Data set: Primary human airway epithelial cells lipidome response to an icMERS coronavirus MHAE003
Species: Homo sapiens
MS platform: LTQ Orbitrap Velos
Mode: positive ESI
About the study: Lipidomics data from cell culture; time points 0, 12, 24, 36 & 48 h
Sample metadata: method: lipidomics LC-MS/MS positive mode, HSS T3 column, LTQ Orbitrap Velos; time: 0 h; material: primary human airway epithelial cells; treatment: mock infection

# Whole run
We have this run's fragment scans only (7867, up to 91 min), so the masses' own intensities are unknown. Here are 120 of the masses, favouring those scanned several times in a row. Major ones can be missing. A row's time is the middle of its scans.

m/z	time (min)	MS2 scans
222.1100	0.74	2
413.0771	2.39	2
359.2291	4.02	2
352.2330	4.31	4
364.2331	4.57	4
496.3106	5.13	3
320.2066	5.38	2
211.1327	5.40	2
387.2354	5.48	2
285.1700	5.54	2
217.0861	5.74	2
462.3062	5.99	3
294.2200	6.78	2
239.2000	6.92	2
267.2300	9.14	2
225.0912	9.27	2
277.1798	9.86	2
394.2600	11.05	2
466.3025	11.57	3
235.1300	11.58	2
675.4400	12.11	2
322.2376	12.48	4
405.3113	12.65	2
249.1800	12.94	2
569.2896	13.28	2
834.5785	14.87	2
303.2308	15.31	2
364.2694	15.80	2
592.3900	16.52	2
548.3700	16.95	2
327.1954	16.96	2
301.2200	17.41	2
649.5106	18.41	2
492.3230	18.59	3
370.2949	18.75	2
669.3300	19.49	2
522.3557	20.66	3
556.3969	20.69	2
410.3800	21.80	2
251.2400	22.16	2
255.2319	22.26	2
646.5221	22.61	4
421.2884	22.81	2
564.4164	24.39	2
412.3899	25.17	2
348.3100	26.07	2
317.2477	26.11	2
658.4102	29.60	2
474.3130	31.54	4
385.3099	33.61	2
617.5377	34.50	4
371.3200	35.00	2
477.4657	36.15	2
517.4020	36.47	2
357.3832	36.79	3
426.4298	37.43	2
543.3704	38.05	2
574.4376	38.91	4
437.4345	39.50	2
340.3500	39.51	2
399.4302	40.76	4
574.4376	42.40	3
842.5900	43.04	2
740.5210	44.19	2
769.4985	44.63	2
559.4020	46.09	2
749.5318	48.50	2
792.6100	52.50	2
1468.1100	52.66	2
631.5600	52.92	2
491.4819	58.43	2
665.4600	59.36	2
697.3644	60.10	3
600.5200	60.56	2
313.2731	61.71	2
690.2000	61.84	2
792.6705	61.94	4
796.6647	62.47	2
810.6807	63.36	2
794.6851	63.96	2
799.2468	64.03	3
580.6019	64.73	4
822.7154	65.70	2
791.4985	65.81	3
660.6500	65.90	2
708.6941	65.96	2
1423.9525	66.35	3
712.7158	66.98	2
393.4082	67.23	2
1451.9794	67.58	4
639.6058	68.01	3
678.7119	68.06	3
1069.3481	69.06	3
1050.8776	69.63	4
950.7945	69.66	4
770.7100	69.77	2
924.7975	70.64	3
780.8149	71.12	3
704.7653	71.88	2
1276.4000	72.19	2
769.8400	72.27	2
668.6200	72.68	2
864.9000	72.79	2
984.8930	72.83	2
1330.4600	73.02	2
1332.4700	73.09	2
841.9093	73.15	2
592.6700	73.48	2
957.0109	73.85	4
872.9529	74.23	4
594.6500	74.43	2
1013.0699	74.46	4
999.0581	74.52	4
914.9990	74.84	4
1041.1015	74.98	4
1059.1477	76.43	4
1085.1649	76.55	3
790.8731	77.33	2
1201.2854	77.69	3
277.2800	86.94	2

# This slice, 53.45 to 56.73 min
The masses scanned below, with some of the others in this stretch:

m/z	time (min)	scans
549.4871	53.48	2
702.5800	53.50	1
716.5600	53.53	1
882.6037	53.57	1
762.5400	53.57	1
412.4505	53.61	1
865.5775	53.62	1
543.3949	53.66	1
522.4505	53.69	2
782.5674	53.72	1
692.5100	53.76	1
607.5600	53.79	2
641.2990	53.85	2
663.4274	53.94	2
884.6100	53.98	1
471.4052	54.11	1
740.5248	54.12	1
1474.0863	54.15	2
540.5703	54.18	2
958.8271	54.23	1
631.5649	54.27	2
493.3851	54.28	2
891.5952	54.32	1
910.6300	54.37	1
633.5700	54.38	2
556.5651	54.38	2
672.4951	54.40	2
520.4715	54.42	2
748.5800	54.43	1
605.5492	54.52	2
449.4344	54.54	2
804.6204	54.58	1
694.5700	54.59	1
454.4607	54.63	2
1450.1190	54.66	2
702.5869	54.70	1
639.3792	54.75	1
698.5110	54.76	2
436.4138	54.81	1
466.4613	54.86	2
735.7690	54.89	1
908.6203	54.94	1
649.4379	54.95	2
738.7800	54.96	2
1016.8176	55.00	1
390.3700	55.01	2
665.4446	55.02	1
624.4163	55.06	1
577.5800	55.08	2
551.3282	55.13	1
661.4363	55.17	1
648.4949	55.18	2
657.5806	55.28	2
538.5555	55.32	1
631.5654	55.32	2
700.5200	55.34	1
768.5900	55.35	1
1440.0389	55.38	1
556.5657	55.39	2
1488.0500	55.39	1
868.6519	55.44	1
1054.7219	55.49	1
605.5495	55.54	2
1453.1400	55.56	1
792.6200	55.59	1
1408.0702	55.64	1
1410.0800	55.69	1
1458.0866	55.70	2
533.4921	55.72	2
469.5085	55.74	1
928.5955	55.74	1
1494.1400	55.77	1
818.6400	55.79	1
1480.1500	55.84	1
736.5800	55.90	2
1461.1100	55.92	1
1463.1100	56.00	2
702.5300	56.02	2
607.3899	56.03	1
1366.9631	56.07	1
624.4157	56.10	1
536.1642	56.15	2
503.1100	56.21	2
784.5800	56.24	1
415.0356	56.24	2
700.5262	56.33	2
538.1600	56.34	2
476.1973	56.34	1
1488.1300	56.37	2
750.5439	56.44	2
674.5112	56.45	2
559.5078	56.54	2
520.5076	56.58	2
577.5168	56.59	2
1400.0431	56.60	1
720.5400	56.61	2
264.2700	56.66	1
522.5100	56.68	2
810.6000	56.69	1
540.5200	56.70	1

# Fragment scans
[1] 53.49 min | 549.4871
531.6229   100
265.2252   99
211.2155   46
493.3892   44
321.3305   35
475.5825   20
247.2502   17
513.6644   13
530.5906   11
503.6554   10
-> The ion is C35H65O4+. A better scan would help confirm this. Much of the strong signal is not assigned to this ion.

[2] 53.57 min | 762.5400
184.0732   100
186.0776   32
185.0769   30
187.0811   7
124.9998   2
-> Level 3: PC O-36:7 | C44H76NO7P | [M+H]+.
Assigned peaks: 184.0732 C5H15NO4P+

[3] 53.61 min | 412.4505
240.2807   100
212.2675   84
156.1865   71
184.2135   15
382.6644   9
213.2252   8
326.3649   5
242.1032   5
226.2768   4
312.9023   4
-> Tentative composition C27H58NO+.

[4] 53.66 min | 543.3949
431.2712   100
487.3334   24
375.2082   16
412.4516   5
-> Ranked ion formulas (unconfirmed): C36H51N2O2+ 0.18. Mass differences fit C4H8 to 487.3334.

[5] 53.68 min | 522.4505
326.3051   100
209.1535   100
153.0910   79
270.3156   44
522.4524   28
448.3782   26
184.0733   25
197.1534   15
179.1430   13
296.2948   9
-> Likely formula C32H59NO4 ([M+H]+, ion C32H60NO4+).
Assigned peaks: 522.4524 C32H60NO4+ (precursor); 448.3782 C28H50NO3+ loss of C4H10O; 326.3051 C20H40NO2+ loss of C12H20O2; 296.2948 C19H38NO+; 270.3156 C18H40N+; 209.1535 C13H21O2+; 197.1534 C12H21O2+; 179.1430 C12H19O+; 153.0910 C9H13O2+

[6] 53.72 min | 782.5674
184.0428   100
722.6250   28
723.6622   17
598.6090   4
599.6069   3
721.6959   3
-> Tentative composition C44H81NO8P+. A better scan would help confirm this.

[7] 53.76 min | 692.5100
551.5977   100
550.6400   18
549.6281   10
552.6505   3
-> Tentative composition C40H70NO8+. A better scan would help confirm this. Much of the strong signal is not assigned to this ion.

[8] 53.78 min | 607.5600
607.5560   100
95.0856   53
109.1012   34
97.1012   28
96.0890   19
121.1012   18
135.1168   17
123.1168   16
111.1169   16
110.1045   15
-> Low-mass fragments fit 135.1168 C10H15+, 123.1168 C9H15+, 121.1012 C9H13+, 111.1169 C8H15+, 109.1012 C8H13+, 97.1012 C7H13+, 95.0856 C7H11+.

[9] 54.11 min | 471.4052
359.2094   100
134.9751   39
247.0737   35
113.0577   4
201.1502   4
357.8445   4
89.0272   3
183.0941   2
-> Tentative composition C28H55O5+. A better scan would help confirm this. Much of the strong signal is not assigned to this ion.

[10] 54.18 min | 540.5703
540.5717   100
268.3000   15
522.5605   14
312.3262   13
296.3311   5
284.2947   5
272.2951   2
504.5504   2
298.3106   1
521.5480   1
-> Likely formula C35H73NO2 ([M+H]+, ion C35H74NO2+).
Assigned peaks: 540.5717 C35H74NO2+ (precursor); 522.5605 C35H72NO+ loss of H2O; 504.5504 C35H70N+ loss of 2 H2O; 312.3262 C20H42NO+; 298.3106 C19H40NO+; 296.3311 C20H42N+; 284.2947 C18H38NO+; 272.2951 C17H38NO+; 268.3000 C18H38N+

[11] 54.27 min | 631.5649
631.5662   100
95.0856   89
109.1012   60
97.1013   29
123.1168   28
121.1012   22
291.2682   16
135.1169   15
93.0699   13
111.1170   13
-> Tentative composition C41H75O4+.
Assigned peaks: 631.5662 C41H75O4+ (precursor); 291.2682 C20H35O+; 135.1169 C10H15+; 123.1168 C9H15+; 121.1012 C9H13+; 111.1170 C8H15+; 109.1012 C8H13+; 97.1013 C7H13+; 95.0856 C7H11+; 93.0699 C7H9+

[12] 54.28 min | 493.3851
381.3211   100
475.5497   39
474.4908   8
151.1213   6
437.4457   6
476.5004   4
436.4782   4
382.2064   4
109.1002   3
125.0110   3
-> The ion is C28H54NaO5+. A better scan would help confirm this.

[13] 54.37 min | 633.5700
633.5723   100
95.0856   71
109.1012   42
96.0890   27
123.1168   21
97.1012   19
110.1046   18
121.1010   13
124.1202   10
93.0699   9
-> Low-mass fragments fit 123.1168 C9H15+, 121.1010 C9H13+, 109.1012 C8H13+, 97.1012 C7H13+, 95.0856 C7H11+, 93.0699 C7H9+.

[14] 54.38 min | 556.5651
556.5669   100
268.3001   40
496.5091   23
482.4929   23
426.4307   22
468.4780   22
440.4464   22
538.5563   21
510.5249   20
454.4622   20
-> Likely formula C35H73NO3 ([M+H]+, ion C35H74NO3+).
Assigned peaks: 556.5669 C35H74NO3+ (precursor); 538.5563 C35H72NO2+ loss of H2O; 510.5249 C33H68NO2+ loss of C2H6O; 496.5091 C32H66NO2+ loss of C3H8O; 482.4929 C31H64NO2+ loss of C4H10O; 468.4780 C30H62NO2+ loss of C5H12O; 454.4622 C29H60NO2+ loss of C6H14O; 440.4464 C28H58NO2+ loss of C7H16O; 426.4307 C27H56NO2+ loss of C8H18O; 268.3001 C18H38N+

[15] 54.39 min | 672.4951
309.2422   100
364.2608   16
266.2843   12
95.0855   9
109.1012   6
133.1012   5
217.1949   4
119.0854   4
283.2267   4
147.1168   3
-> The ion is C37H71NO7P+. Likely class: Glycerophospholipids.
Assigned peaks: 309.2422 C19H33O3+; 266.2843 C18H36N+; 133.1012 C10H13+; 109.1012 C8H13+; 95.0855 C7H11+

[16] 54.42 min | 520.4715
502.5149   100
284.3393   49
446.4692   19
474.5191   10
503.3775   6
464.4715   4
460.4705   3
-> The ion is C33H62NO3+. A better scan would help confirm this. Much of the strong signal is not assigned to this ion.

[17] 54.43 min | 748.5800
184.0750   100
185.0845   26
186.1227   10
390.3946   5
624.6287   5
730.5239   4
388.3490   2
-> PC 33:0, C41H82NO8P, [M+H]+; phosphatidylcholine by its class-specific fragments.
Assigned peaks: 624.6287 C40H82NO3+ loss of CHO5P; 185.0845 C12H11NO+•; 184.0750 C12H10NO+

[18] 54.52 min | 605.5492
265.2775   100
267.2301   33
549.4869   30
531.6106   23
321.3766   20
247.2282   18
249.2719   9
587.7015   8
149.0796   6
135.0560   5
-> Tentative composition C39H73O4+. A better scan would help confirm this.

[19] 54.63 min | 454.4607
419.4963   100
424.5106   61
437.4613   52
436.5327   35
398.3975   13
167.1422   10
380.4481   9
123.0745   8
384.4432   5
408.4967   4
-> The ion is C29H60NO2+. A better scan would help confirm this. Much of the strong signal is not assigned to this ion.

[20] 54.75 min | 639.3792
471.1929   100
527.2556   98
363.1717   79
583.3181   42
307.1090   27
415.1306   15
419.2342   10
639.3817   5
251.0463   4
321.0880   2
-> Ranked ion formulas (unconfirmed): C38H56O6P+ 0.22. Mass differences fit C4H8 to 583.3181.

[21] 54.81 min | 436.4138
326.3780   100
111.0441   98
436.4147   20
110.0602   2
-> Likely formula C28H53NO2 ([M+H]+, ion C28H54NO2+).
Chance of each structure for C28H53NO2 [M+H]+: CCCCCCCCCCCCCCCCCCCCCCNCc1ccc(CO)o1 (in silico) 0.23; none of these 0.77
Assigned peaks: 436.4147 C28H54NO2+ (precursor); 326.3780 C22H48N+ loss of C6H6O2; 111.0441 C6H7O2+

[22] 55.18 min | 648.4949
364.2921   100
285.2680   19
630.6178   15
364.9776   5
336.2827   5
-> The ion is C35H71NO7P+. A better scan would help confirm this.

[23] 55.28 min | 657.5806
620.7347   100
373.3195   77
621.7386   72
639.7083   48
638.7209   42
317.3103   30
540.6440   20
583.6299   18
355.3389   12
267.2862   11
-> Tentative composition C43H77O4+. A better scan would help confirm this. Much of the strong signal is not assigned to this ion.

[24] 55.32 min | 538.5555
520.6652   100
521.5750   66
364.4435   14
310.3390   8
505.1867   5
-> Tentative composition C35H72NO2+.

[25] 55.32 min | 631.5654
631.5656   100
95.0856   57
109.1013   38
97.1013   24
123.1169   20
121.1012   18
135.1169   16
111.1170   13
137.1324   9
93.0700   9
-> Tentative composition C41H75O4+.
Assigned peaks: 631.5656 C41H75O4+ (precursor); 137.1324 C10H17+; 135.1169 C10H15+; 123.1169 C9H15+; 121.1012 C9H13+; 111.1170 C8H15+; 109.1013 C8H13+; 97.1013 C7H13+; 95.0856 C7H11+; 93.0700 C7H9+

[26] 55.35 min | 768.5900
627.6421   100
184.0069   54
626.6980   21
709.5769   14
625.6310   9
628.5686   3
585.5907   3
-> Tentative composition C44H83NO7P+. A better scan would help confirm this. Much of the strong signal is not assigned to this ion.

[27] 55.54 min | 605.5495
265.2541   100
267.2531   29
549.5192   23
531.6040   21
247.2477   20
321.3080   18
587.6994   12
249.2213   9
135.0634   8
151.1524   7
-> The ion is C39H73O4+.

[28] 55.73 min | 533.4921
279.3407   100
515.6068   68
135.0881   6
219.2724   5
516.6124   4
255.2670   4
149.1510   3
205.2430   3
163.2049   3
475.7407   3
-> The ion is C35H65O3+. A better scan would help confirm this. Much of the strong signal is not assigned to this ion.

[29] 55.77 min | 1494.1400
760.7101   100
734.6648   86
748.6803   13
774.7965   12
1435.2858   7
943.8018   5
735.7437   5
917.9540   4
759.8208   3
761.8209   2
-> Tentative composition C80H164N2NaO16P2+. Another ion of the same compound would help confirm this. Much of the strong signal is not assigned to this ion.

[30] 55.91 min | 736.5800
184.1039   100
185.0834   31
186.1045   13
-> Tentative composition C40H83NO8P+. A better scan would help confirm this. Much of the strong signal is not assigned to this ion.

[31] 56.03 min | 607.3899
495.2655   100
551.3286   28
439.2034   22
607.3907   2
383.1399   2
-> Likely formula C38H55O4P ([M+H]+, ion C38H56O4P+).
Chance of each structure for C38H55O4P [M+H]+: CC(C)(C)c1ccc(OP(=O)(Oc2ccc(C(C)(C)C)cc2C(C)(C)C)Oc2ccc(C(C)(C)C)cc2C(C)(C)C)cc1 (in silico) 0.16; (2-tert-butylphenyl) bis(2,4-ditert-butylphenyl) phosphate, CC(C)(C)c1ccc(OP(=O)(Oc2ccccc2C(C)(C)C)Oc2ccc(C(C)(C)C)cc2C(C)(C)C)c(C(C)(C)C)c1 0.04; none of these 0.80
Assigned peaks: 607.3907 C38H56O4P+ (precursor); 551.3286 C34H48O4P+ loss of C4H8; 495.2655 C30H40O4P+ loss of C8H16; 439.2034 C26H32O4P+ loss of C12H24

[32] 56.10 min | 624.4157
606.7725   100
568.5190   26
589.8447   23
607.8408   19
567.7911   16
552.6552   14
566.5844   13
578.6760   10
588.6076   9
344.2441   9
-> Tentative composition C38H59NO4P+. Another ion of the same compound would help confirm this.

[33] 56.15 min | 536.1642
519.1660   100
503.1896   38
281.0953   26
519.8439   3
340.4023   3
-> Reads as siloxane background ion. A better scan would help confirm this.

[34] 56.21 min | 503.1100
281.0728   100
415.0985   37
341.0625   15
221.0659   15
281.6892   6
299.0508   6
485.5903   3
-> Reads as siloxane background ion. A better scan would help confirm this.

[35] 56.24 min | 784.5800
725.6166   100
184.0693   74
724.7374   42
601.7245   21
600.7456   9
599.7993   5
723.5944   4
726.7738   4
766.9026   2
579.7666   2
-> Tentative composition C44H83NO8P+.

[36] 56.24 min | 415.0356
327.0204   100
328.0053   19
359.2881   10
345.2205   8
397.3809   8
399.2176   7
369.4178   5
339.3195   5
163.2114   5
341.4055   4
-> Reads as inorganic or metal-containing ion. A better scan would help confirm this.

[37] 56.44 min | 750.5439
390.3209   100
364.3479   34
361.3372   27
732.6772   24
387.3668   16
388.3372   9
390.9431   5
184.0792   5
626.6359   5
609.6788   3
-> The ion is C43H77NO7P+. A better scan would help confirm this.

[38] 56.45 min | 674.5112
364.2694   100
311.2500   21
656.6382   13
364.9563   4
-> Tentative composition C37H73NO7P+.

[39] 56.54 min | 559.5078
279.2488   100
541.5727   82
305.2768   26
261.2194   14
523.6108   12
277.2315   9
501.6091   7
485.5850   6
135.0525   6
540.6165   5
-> Tentative composition C37H67O3+. Another ion of the same compound would help confirm this. Much of the strong signal is not assigned to this ion.

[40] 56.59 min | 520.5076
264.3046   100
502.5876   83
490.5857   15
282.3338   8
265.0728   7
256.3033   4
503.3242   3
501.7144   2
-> The ion is C34H66NO2+. A better scan would help confirm this. Much of the strong signal is not assigned to this ion.

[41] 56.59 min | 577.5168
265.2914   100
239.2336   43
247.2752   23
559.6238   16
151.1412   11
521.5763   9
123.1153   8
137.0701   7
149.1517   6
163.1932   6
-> The ion is C37H69O4+. A better scan would help confirm this.

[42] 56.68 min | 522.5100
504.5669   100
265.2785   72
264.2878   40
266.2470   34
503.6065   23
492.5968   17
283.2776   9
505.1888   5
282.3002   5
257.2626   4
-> Reads as inorganic or metal-containing ion. A better scan would help confirm this.

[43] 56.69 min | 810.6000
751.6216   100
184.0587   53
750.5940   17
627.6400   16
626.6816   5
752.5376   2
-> Tentative composition C46H85NO8P+. A better scan would help confirm this. Much of the strong signal is not assigned to this ion.

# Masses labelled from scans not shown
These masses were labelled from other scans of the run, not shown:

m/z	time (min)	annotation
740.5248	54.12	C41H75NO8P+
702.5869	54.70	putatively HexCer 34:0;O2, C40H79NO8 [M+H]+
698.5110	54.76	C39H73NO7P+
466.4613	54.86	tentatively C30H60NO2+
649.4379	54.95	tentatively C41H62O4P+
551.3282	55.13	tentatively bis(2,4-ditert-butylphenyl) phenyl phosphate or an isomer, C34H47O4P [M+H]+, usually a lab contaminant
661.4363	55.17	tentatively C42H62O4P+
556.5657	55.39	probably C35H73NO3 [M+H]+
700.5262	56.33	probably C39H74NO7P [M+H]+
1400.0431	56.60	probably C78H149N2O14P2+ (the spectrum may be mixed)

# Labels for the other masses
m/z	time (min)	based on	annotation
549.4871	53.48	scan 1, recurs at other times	probably C35H65O4+ (the spectrum may be mixed) (perhaps background, or a peak's tail)
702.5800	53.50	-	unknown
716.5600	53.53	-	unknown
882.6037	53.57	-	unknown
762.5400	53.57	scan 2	PC O-36:7, C44H76NO7P [M+H]+
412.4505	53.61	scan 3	tentatively C27H58NO+
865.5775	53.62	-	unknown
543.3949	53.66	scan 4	unknown
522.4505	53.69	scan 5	probably C32H59NO4 [M+H]+
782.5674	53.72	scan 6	tentatively C44H81NO8P+
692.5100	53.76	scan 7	tentatively C40H70NO8+ (the spectrum may be mixed)
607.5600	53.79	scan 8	unknown
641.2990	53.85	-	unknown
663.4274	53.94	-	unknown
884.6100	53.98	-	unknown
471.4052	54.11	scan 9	tentatively C28H55O5+ (the spectrum may be mixed)
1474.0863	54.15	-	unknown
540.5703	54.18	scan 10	probably C35H73NO2 [M+H]+
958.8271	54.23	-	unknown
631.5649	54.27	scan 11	tentatively C41H75O4+
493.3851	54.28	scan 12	probably C28H54NaO5+
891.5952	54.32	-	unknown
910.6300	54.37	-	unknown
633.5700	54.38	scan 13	unknown
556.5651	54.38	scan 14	probably C35H73NO3 [M+H]+
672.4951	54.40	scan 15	C37H71NO7P+
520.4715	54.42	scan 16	probably C33H62NO3+ (the spectrum may be mixed)
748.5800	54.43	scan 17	PC 33:0, C41H82NO8P [M+H]+
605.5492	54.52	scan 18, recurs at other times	tentatively C39H73O4+ (perhaps background, or a peak's tail)
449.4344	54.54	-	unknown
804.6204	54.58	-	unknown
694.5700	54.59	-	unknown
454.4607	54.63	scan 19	probably C29H60NO2+ (the spectrum may be mixed)
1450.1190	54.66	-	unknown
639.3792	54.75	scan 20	unknown
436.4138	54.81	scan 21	probably C28H53NO2 [M+H]+
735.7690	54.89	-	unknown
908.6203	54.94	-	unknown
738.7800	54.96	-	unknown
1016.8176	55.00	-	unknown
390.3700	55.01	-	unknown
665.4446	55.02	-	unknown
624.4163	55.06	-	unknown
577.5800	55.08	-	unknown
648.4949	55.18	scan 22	probably C35H71NO7P+
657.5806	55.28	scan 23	tentatively C43H77O4+ (the spectrum may be mixed)
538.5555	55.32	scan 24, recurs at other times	tentatively C35H72NO2+ (perhaps background, or a peak's tail)
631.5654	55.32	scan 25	tentatively C41H75O4+
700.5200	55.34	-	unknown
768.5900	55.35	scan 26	tentatively C44H83NO7P+ (the spectrum may be mixed)
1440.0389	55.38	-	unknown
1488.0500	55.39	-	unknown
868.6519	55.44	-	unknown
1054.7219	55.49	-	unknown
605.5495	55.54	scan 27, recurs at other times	probably C39H73O4+ (perhaps background, or a peak's tail)
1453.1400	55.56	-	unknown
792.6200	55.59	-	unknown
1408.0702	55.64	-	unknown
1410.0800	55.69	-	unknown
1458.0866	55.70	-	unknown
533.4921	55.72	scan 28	probably C35H65O3+ (the spectrum may be mixed)
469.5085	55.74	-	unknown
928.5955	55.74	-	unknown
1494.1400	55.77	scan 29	tentatively C80H164N2NaO16P2+ (the spectrum may be mixed)
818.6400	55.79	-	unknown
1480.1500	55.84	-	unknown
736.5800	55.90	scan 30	tentatively C40H83NO8P+ (the spectrum may be mixed)
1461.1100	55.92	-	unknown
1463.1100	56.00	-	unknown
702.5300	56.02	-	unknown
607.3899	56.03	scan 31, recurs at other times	probably C38H55O4P [M+H]+ (perhaps background, or a peak's tail)
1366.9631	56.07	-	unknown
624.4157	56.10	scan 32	tentatively C38H59NO4P+
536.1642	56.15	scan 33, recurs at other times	probably a siloxane background ion (perhaps background, or a peak's tail)
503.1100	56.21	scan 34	probably a siloxane background ion
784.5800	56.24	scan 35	tentatively C44H83NO8P+
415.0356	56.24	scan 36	probably an inorganic or metal-containing ion
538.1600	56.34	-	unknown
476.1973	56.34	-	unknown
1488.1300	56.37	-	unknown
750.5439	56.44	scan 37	probably C43H77NO7P+
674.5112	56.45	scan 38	tentatively C37H73NO7P+
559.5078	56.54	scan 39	tentatively C37H67O3+ (the spectrum may be mixed)
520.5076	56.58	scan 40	probably C34H66NO2+ (the spectrum may be mixed)
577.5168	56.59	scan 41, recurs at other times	probably C37H69O4+ (perhaps background, or a peak's tail)
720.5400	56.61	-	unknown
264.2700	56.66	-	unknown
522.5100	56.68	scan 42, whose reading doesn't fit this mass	unknown
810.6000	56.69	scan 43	tentatively C46H85NO8P+ (the spectrum may be mixed)
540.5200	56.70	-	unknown